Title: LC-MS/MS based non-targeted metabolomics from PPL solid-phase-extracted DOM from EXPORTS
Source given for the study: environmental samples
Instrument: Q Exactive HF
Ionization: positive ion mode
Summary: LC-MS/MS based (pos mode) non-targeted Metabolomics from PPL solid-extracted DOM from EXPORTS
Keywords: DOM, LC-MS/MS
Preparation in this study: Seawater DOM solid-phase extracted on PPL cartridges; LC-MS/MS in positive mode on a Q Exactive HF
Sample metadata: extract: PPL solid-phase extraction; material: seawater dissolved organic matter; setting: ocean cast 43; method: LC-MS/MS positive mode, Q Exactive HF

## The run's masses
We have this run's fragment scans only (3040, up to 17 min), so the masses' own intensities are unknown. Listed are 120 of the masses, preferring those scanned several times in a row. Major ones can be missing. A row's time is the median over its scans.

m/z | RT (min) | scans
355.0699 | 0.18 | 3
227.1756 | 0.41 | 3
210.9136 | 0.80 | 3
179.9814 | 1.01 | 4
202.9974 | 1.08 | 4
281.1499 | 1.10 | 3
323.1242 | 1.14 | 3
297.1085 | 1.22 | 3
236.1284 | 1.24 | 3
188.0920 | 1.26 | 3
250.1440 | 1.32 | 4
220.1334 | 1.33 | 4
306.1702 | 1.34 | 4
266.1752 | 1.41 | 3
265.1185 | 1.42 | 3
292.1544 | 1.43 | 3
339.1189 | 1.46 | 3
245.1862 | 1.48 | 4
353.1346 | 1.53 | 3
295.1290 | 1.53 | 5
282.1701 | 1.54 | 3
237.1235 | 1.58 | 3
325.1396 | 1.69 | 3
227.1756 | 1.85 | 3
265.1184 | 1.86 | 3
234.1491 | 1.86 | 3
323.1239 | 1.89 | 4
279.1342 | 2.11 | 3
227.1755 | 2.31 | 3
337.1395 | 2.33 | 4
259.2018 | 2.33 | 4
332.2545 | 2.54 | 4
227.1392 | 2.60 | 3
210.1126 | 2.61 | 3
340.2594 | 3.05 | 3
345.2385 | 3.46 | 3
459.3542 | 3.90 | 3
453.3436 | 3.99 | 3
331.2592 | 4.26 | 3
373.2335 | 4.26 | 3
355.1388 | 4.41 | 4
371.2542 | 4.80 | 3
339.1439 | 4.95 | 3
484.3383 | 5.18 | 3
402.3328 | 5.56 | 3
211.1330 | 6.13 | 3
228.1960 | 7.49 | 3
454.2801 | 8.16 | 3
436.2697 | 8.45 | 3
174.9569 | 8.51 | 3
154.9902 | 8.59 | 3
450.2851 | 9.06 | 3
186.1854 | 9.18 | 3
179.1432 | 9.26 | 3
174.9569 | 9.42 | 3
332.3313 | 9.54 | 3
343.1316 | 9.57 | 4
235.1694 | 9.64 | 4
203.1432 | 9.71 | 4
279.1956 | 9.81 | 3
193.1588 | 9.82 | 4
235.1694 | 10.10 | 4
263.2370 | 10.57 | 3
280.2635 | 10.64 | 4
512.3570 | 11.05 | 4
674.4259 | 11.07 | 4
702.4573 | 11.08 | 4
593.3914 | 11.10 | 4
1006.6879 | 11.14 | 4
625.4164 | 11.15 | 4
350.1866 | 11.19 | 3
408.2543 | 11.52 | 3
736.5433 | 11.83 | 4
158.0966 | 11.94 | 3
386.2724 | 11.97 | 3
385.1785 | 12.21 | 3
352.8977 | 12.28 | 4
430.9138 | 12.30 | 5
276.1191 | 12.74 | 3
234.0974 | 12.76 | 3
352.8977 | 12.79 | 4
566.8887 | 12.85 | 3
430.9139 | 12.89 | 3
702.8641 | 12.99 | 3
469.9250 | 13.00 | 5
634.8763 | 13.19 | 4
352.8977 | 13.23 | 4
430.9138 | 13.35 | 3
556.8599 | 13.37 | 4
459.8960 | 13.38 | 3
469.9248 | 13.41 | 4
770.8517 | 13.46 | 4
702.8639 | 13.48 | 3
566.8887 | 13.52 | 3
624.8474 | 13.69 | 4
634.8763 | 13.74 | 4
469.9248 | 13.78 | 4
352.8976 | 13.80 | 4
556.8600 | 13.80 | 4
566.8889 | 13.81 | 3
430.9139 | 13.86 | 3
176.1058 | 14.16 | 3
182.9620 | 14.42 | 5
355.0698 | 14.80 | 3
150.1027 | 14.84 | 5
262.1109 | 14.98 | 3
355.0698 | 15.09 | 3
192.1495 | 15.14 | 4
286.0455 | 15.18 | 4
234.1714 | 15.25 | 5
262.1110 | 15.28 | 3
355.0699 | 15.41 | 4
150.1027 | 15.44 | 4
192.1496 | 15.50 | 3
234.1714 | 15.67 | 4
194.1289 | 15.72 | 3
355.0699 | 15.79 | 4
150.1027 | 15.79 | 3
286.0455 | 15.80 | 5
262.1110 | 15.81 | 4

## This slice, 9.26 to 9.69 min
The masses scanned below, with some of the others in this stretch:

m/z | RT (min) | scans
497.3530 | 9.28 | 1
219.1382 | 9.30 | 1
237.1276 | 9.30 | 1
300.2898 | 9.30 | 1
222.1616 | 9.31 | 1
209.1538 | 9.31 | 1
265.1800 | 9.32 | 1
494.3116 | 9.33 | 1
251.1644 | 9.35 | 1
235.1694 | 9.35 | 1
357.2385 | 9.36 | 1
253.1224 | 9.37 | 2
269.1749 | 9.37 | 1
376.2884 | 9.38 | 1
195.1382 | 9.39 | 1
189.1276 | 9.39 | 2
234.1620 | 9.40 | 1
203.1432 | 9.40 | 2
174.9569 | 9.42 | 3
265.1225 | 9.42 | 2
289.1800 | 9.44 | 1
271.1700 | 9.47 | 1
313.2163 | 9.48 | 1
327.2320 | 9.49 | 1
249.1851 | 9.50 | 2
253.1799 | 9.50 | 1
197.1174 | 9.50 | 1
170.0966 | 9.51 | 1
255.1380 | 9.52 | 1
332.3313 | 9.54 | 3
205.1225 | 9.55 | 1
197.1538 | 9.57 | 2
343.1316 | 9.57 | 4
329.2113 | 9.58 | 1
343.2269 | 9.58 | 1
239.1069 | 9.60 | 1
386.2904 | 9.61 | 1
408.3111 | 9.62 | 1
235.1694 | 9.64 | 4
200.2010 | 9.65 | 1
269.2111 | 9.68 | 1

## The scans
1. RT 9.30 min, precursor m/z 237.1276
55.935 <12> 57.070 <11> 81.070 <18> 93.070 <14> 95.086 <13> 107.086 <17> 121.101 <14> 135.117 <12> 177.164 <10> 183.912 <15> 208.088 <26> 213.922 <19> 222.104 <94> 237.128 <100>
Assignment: Ion formula C17H17O+; adduct and structure open.
Peaks: 237.128 precursor | 222.104 C16H14O+• | 208.088 C15H12O+• | 121.101 C9H13+ | 107.086 C8H11+ | 95.086 C7H11+ | 93.070 C7H9+ | 81.070 C6H9+ | 57.070 C4H9+

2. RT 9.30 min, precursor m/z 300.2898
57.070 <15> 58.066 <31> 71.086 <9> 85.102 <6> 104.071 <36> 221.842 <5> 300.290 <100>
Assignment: Ion formula C18H38NO2+; adduct and structure open.
Peaks: 300.290 precursor | 104.071 C4H10NO2+ | 85.102 C6H13+ | 71.086 C5H11+ | 58.066 C3H8N+ | 57.070 C4H9+
Structure candidates, most likely first: laurcetium, CCCCCCCCCCCC[N+](C)(C)CC(=O)OCC as [M]+ (6%) | carboxymethyl-dimethyl-tetradecylazanium, CCCCCCCCCCCCCC[N+](C)(C)CC(=O)O as [M+H]+ (4%) | not listed (90%)

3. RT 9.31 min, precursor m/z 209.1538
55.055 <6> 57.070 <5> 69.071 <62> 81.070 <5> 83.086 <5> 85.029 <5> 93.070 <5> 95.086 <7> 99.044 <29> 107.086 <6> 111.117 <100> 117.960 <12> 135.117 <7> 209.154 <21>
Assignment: Ion formula C13H21O2+; adduct and structure open.
Peaks: 209.154 precursor | 135.117 C10H15+ (loss of C3H6O2) | 111.117 C8H15+ (loss of C5H6O2) | 107.086 C8H11+ | 99.044 C5H7O2+ | 95.086 C7H11+ | 93.070 C7H9+ | 85.029 C4H5O2+ | 83.086 C6H11+ | 81.070 C6H9+ | 69.071 C5H9+ | 57.070 C4H9+ | 55.055 C4H7+

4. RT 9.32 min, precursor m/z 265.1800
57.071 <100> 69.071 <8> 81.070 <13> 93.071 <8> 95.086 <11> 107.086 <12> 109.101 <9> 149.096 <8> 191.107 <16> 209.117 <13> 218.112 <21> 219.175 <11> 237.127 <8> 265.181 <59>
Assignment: Ion formula C16H25O3+; adduct and structure open.
Peaks: 265.181 precursor | 219.175 C15H23O+ (loss of CH2O2) | 191.107 C12H15O2+ (loss of C4H10O) | 149.096 C10H13O+ | 109.101 C8H13+ | 107.086 C8H11+ | 95.086 C7H11+ | 93.071 C7H9+ | 81.070 C6H9+ | 69.071 C5H9+ | 57.071 C4H9+

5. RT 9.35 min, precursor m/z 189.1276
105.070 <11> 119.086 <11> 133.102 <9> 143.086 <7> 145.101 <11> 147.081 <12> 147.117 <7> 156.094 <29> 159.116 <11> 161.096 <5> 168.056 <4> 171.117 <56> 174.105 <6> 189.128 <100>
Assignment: Ion formula C13H17O+; adduct and structure open.
Peaks: 189.128 precursor | 174.105 C12H14O+• | 171.117 C13H15+ (loss of H2O) | 161.096 C11H13O+ (loss of C2H4) | 156.094 C12H12+• | 147.117 C11H15+ (loss of C2H2O) | 147.081 C10H11O+ (loss of C3H6) | 145.101 C11H13+ (loss of C2H4O) | 143.086 C11H11+ (loss of C2H6O) | 133.102 C10H13+ (loss of C3H4O) | 119.086 C9H11+ (loss of C4H6O) | 105.070 C8H9+ (loss of C5H8O)

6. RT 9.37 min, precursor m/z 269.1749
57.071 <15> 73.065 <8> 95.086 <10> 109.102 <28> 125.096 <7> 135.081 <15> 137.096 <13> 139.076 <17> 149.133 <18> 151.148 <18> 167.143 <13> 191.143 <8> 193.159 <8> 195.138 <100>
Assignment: Ion C15H25O4+, likely [M+H]+ of C15H24O4; structure open.
Peaks: 195.138 C12H19O2+ (loss of C3H6O2) | 193.159 C13H21O+ (loss of C2H4O3) | 191.143 C13H19O+ (loss of C2H6O3) | 167.143 C11H19O+ | 151.148 C11H19+ | 149.133 C11H17+ | 139.076 C8H11O2+ | 137.096 C9H13O+ | 135.081 C9H11O+ | 125.096 C8H13O+ | 109.102 C8H13+ | 95.086 C7H11+ | 73.065 C4H9O+ | 57.071 C4H9+

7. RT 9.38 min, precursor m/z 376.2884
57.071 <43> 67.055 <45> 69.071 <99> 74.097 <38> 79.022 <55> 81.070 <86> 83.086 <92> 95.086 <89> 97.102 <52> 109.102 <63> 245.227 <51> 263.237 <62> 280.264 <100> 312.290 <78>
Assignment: By mass alone: 109.102 C8H13+, 97.102 C7H13+, 95.086 C7H11+, 83.086 C6H11+, 81.070 C6H9+, 74.097 C4H12N+, 69.071 C5H9+, 67.055 C5H7+. No confident formula. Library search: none.

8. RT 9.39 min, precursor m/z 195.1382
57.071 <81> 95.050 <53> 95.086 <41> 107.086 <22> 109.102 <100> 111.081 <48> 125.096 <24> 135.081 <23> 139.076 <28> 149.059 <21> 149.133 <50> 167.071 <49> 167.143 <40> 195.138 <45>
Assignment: Ion C12H19O2+, likely [M+H]+ of C12H18O2; structure open.
Peaks: 195.138 precursor | 167.143 C11H19O+ (loss of CO) | 149.133 C11H17+ (loss of CH2O2) | 139.076 C8H11O2+ (loss of C4H8) | 135.081 C9H11O+ (loss of C3H8O) | 125.096 C8H13O+ (loss of C4H6O) | 111.081 C7H11O+ (loss of C5H8O) | 109.102 C8H13+ (loss of C4H6O2) | 107.086 C8H11+ (loss of C4H8O2) | 95.086 C7H11+ | 95.050 C6H7O+ | 57.071 C4H9+

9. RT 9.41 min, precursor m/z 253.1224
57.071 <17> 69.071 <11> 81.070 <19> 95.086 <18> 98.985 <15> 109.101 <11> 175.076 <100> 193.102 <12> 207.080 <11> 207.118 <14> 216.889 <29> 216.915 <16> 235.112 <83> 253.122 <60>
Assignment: Ion C17H17O2+, likely [M+H]+ of C17H16O2; structure open.
Peaks: 253.122 precursor | 235.112 C17H15O+ (loss of H2O) | 207.118 C16H15+ (loss of CH2O2) | 207.080 C15H11O+ (loss of C2H6O) | 193.102 C15H13+ (loss of C2H4O2) | 175.076 C11H11O2+ (loss of C6H6) | 95.086 C7H11+ | 81.070 C6H9+ | 69.071 C5H9+ | 57.071 C4H9+

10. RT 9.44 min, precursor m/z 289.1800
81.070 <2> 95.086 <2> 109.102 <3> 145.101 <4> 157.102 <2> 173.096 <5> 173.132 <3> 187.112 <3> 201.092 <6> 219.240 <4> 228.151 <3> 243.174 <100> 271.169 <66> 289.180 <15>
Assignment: Ion C18H25O3+, likely [M+H]+ of C18H24O3; structure open.
Peaks: 289.180 precursor | 243.174 C17H23O+ (loss of CH2O2) | 201.092 C13H13O2+ (loss of C5H12O) | 145.101 C11H13+

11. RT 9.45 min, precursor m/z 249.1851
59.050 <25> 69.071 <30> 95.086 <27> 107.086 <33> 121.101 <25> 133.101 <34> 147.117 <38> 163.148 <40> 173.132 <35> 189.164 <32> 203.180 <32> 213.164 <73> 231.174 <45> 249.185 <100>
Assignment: Ion formula C16H25O2+; adduct and structure open.
Peaks: 249.185 precursor | 231.174 C16H23O+ (loss of H2O) | 213.164 C16H21+ (loss of 2 H2O) | 203.180 C15H23+ (loss of CH2O2) | 189.164 C14H21+ (loss of C2H4O2) | 173.132 C13H17+ (loss of C3H8O2) | 163.148 C12H19+ (loss of C4H6O2) | 147.117 C11H15+ | 133.101 C10H13+ | 121.101 C9H13+ | 107.086 C8H11+ | 95.086 C7H11+ | 69.071 C5H9+ | 59.050 C3H7O+

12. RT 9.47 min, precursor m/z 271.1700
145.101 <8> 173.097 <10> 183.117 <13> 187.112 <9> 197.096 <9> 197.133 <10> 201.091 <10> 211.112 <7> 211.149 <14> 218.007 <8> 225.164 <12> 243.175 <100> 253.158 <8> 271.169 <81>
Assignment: Appears at about the same time as scan 10, and together they fit one molecule, C18H24O3, as [M+H]+ there and [M+H-H2O]+ here. So this ion is probably C18H23O2+.
Peaks: 271.169 precursor | 243.175 C17H23O+ (loss of CO) | 225.164 C17H21+ (loss of CH2O2) | 211.149 C16H19+ (loss of C2H4O2) | 211.112 C15H15O+ (loss of C3H8O) | 201.091 C13H13O2+ (loss of C5H10) | 197.133 C15H17+ (loss of C3H6O2) | 197.096 C14H13O+ (loss of C4H10O) | 187.112 C13H15O+ (loss of C5H8O) | 183.117 C14H15+ (loss of C4H8O2) | 173.097 C12H13O+ (loss of C6H10O) | 145.101 C11H13+

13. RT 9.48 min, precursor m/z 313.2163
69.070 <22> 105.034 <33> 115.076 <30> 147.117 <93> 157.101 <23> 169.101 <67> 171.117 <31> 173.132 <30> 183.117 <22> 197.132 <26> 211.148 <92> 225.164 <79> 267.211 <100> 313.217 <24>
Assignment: Ion formula C21H29O2+; adduct and structure open.
Peaks: 313.217 precursor | 267.211 C20H27+ (loss of CH2O2) | 225.164 C17H21+ (loss of C4H8O2) | 211.148 C16H19+ | 197.132 C15H17+ | 183.117 C14H15+ | 173.132 C13H17+ | 171.117 C13H15+ | 169.101 C13H13+ | 157.101 C12H13+ | 147.117 C11H15+ | 115.076 C6H11O2+ | 105.034 C7H5O+ | 69.070 C5H9+

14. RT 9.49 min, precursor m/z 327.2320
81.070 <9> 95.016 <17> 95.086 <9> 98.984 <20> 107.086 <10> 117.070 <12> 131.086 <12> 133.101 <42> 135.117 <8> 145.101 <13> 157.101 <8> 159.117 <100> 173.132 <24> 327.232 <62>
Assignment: Ion C22H31O2+, likely [M+H]+ of C22H30O2; structure open.
Peaks: 327.232 precursor | 159.117 C12H15+ | 157.101 C12H13+ | 145.101 C11H13+ | 135.117 C10H15+ | 133.101 C10H13+ | 131.086 C10H11+ | 117.070 C9H9+ | 107.086 C8H11+ | 95.086 C7H11+ | 81.070 C6H9+
Structure candidates for C22H30O2 [M+H]+, most likely first: CC(C)c1ccc2c(c1)CCC1C(C)(C=CC(=O)O)CCCC21C (32%) | C=Cc1cc2c(cc1C(C)C)CCC1C(C)(C(=O)O)CCCC21C (17%) | not listed (51%)

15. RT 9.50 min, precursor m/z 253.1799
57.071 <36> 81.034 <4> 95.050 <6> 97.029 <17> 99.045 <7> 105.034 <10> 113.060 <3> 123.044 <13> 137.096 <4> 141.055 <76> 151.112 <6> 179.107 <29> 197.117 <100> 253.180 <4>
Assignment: Ion C15H25O3+, likely [M+H]+ of C15H24O3; structure open.
Peaks: 253.180 precursor | 197.117 C11H17O3+ (loss of C4H8) | 179.107 C11H15O2+ (loss of C4H10O) | 151.112 C10H15O+ | 141.055 C7H9O3+ | 123.044 C7H7O2+ | 105.034 C7H5O+ | 99.045 C5H7O2+ | 97.029 C5H5O2+ | 95.050 C6H7O+ | 57.071 C4H9+
Structure candidates for C15H24O3 [M+H]+, most likely first: 5,7-ditert-butyl-8-oxabicyclo[3.2.1]octane-3,6-dione, CC(C)(C)C1C(=O)C2(C(C)(C)C)CC(=O)CC1O2 (9%) | CC(C)(C)CC(=O)C=CC=CC(=O)OC(C)(C)C (in silico) (4%) | not listed (87%)

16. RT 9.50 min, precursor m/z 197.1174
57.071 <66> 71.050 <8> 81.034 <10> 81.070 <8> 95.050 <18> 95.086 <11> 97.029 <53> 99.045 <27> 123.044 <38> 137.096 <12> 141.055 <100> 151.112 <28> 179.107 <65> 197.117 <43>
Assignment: Ion formula C11H17O3+; adduct and structure open.
Peaks: 197.117 precursor | 179.107 C11H15O2+ (loss of H2O) | 151.112 C10H15O+ (loss of CH2O2) | 141.055 C7H9O3+ (loss of C4H8) | 137.096 C9H13O+ (loss of C2H4O2) | 123.044 C7H7O2+ (loss of C4H10O) | 99.045 C5H7O2+ (loss of C6H10O) | 97.029 C5H5O2+ | 95.086 C7H11+ | 95.050 C6H7O+ | 81.070 C6H9+ | 81.034 C5H5O+ | 71.050 C4H7O+ | 57.071 C4H9+

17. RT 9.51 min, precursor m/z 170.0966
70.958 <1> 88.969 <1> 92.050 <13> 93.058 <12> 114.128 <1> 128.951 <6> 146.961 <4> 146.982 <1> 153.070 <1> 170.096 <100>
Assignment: Ion formula C12H12N+; adduct and structure open.
Peaks: 170.096 precursor | 153.070 C12H9+ (loss of NH3) | 93.058 C6H7N+• | 92.050 C6H6N+ (loss of C6H6)

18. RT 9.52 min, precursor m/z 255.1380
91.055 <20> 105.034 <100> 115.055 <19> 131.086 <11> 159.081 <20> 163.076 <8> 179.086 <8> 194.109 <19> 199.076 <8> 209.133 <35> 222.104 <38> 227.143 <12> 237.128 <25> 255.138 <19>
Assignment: Ion formula C17H19O2+; adduct and structure open.
Peaks: 255.138 precursor | 237.128 C17H17O+ (loss of H2O) | 227.143 C16H19O+ (loss of CO) | 222.104 C16H14O+• | 209.133 C16H17+ (loss of CH2O2) | 199.076 C13H11O2+ (loss of C4H8) | 194.109 C15H14+• | 179.086 C14H11+ (loss of C3H8O2) | 163.076 C10H11O2+ (loss of C7H8) | 159.081 C11H11O+ (loss of C6H8O) | 131.086 C10H11+ | 115.055 C9H7+ | 105.034 C7H5O+ | 91.055 C7H7+

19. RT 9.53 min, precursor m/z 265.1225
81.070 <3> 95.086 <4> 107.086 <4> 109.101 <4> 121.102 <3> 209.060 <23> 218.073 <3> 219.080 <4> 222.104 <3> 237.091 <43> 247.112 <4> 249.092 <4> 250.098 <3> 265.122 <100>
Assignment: Ion formula C18H17O2+; adduct and structure open.
Peaks: 265.122 precursor | 249.092 C17H13O2+ (loss of CH4) | 247.112 C18H15O+ (loss of H2O) | 237.091 C16H13O2+ (loss of C2H4) | 209.060 C14H9O2+ (loss of C4H8) | 107.086 C8H11+ | 95.086 C7H11+ | 81.070 C6H9+

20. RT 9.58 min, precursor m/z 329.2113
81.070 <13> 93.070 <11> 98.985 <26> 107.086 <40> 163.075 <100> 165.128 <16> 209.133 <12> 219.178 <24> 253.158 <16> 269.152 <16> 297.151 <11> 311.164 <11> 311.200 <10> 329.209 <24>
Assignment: Ion formula C21H29O3+; adduct and structure open.
Peaks: 329.209 precursor | 209.133 C16H17+ | 165.128 C11H17O+ | 163.075 C10H11O2+ | 107.086 C8H11+ | 93.070 C7H9+ | 81.070 C6H9+

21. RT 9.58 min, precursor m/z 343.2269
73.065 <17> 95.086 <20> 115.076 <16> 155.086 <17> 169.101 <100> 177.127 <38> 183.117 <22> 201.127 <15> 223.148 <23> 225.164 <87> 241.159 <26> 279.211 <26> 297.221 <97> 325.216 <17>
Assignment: Ion formula C22H31O3+; adduct and structure open.
Peaks: 279.211 C21H27+ (loss of CH2O2 + H2O) | 241.159 C17H21O+ | 225.164 C17H21+ | 223.148 C17H19+ | 201.127 C14H17O+ | 183.117 C14H15+ | 177.127 C12H17O+ | 169.101 C13H13+ | 155.086 C12H11+ | 115.076 C6H11O2+ | 95.086 C7H11+ | 73.065 C4H9O+

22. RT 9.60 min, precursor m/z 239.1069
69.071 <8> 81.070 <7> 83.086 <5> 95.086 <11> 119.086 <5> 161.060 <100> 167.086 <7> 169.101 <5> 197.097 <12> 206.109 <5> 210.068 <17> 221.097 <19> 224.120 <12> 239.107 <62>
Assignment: Ion C16H15O2+, likely [M+H]+ of C16H14O2; structure open.
Peaks: 239.107 precursor | 221.097 C16H13O+ (loss of H2O) | 210.068 C14H10O2+• | 197.097 C14H13O+ (loss of C2H2O) | 169.101 C13H13+ (loss of C3H2O2) | 167.086 C13H11+ (loss of C3H4O2) | 161.060 C10H9O2+ (loss of C6H6) | 119.086 C9H11+ | 81.070 C6H9+ | 69.071 C5H9+

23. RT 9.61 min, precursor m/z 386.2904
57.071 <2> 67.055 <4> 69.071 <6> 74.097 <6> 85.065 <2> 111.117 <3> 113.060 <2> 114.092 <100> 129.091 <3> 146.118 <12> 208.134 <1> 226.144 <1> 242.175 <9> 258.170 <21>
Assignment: Ion C21H40NO5+, likely [M+H]+ of C21H39NO5; structure open. Class: Fatty Acyls.
Peaks: 258.170 C13H24NO4+ | 242.175 C13H24NO3+ | 146.118 C7H16NO2+ | 114.092 C6H12NO+ | 74.097 C4H12N+ | 69.071 C5H9+ | 67.055 C5H7+

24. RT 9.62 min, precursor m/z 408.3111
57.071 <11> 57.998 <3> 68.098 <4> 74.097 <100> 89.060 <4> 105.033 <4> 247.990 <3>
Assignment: Ion formula C24H42NO4+; adduct and structure open.
Peaks: 105.033 C7H5O+ | 74.097 C4H12N+ | 57.071 C4H9+

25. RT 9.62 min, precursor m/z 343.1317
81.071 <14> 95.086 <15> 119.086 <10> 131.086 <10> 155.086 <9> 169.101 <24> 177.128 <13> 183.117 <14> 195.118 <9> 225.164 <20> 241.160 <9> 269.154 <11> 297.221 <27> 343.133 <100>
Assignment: By mass alone: 155.086 C12H11+, 131.086 C10H11+, 119.086 C9H11+, 95.086 C7H11+, 81.071 C6H9+. No confident formula. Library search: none.

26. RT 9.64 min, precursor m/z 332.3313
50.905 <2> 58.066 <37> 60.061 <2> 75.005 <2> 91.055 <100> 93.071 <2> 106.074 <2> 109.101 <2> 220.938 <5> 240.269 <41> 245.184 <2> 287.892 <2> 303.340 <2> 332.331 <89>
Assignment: [M]+ of C23H42N: Benzyl-dimethyl-tetradecylammonium, CCCCCCCCCCCCCC[N+](C)(C)Cc1ccccc1, or an isomer much like it.
Peaks: 332.331 precursor | 240.269 C16H34N+ (loss of C7H8) | 91.055 C7H7+ | 58.066 C3H8N+

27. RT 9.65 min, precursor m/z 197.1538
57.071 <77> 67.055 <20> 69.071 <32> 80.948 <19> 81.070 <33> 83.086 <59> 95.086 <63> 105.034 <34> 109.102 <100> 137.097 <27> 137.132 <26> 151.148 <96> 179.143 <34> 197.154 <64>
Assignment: Ion formula C12H21O2+; adduct and structure open.
Peaks: 197.154 precursor | 179.143 C12H19O+ (loss of H2O) | 151.148 C11H19+ (loss of CH2O2) | 137.132 C10H17+ (loss of C2H4O2) | 137.097 C9H13O+ (loss of C3H8O) | 109.102 C8H13+ (loss of C4H8O2) | 95.086 C7H11+ | 83.086 C6H11+ | 81.070 C6H9+ | 69.071 C5H9+ | 67.055 C5H7+ | 57.071 C4H9+

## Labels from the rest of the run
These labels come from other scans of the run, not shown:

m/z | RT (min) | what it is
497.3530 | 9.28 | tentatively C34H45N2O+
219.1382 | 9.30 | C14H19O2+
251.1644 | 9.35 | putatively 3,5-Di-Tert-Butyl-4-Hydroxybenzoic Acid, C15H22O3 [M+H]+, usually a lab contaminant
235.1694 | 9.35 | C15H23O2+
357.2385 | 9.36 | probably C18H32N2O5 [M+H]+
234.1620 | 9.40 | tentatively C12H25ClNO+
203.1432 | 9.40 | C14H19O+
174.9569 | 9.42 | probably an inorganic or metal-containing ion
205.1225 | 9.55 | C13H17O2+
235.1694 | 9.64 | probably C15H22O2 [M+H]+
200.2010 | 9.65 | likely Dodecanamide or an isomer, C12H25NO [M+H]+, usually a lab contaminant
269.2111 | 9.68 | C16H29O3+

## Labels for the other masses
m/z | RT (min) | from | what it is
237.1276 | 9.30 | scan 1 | C17H17O+
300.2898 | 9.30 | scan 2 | C18H38NO2+
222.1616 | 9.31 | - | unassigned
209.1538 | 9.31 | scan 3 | C13H21O2+
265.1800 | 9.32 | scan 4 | C16H25O3+
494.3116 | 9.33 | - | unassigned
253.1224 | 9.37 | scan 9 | probably C17H16O2 [M+H]+
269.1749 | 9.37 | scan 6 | probably C15H24O4 [M+H]+
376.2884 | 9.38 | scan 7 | unassigned
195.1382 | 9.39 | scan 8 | probably C12H18O2 [M+H]+
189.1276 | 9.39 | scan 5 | C13H17O+
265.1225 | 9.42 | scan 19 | C18H17O2+
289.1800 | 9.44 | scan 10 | probably C18H24O3 [M+H]+
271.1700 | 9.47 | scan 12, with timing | probably [M+H-H2O]+ of the molecule that gives 289.1800 (C18H24O3)
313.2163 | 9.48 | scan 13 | C21H29O2+
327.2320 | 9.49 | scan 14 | probably C22H30O2 [M+H]+
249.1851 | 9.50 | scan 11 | C16H25O2+
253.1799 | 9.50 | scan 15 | probably C15H24O3 [M+H]+
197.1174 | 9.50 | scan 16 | C11H17O3+
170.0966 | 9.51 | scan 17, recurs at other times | C12H12N+ (perhaps background, or a peak's tail)
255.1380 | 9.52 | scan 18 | C17H19O2+
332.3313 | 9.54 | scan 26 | Benzyl-dimethyl-tetradecylammonium or an isomer, C23H42N [M]+, usually a lab contaminant
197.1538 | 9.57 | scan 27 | C12H21O2+
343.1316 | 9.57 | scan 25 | unassigned
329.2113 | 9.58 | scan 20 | C21H29O3+
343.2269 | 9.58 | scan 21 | C22H31O3+
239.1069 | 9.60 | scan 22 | probably C16H14O2 [M+H]+
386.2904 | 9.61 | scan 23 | probably C21H39NO5 [M+H]+
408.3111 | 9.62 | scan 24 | C24H42NO4+

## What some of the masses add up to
- At 9.44 min, 2 masses probably come from one molecule, C18H24O3: 289.1800 [M+H]+ and 271.1700 [M+H-H2O]+.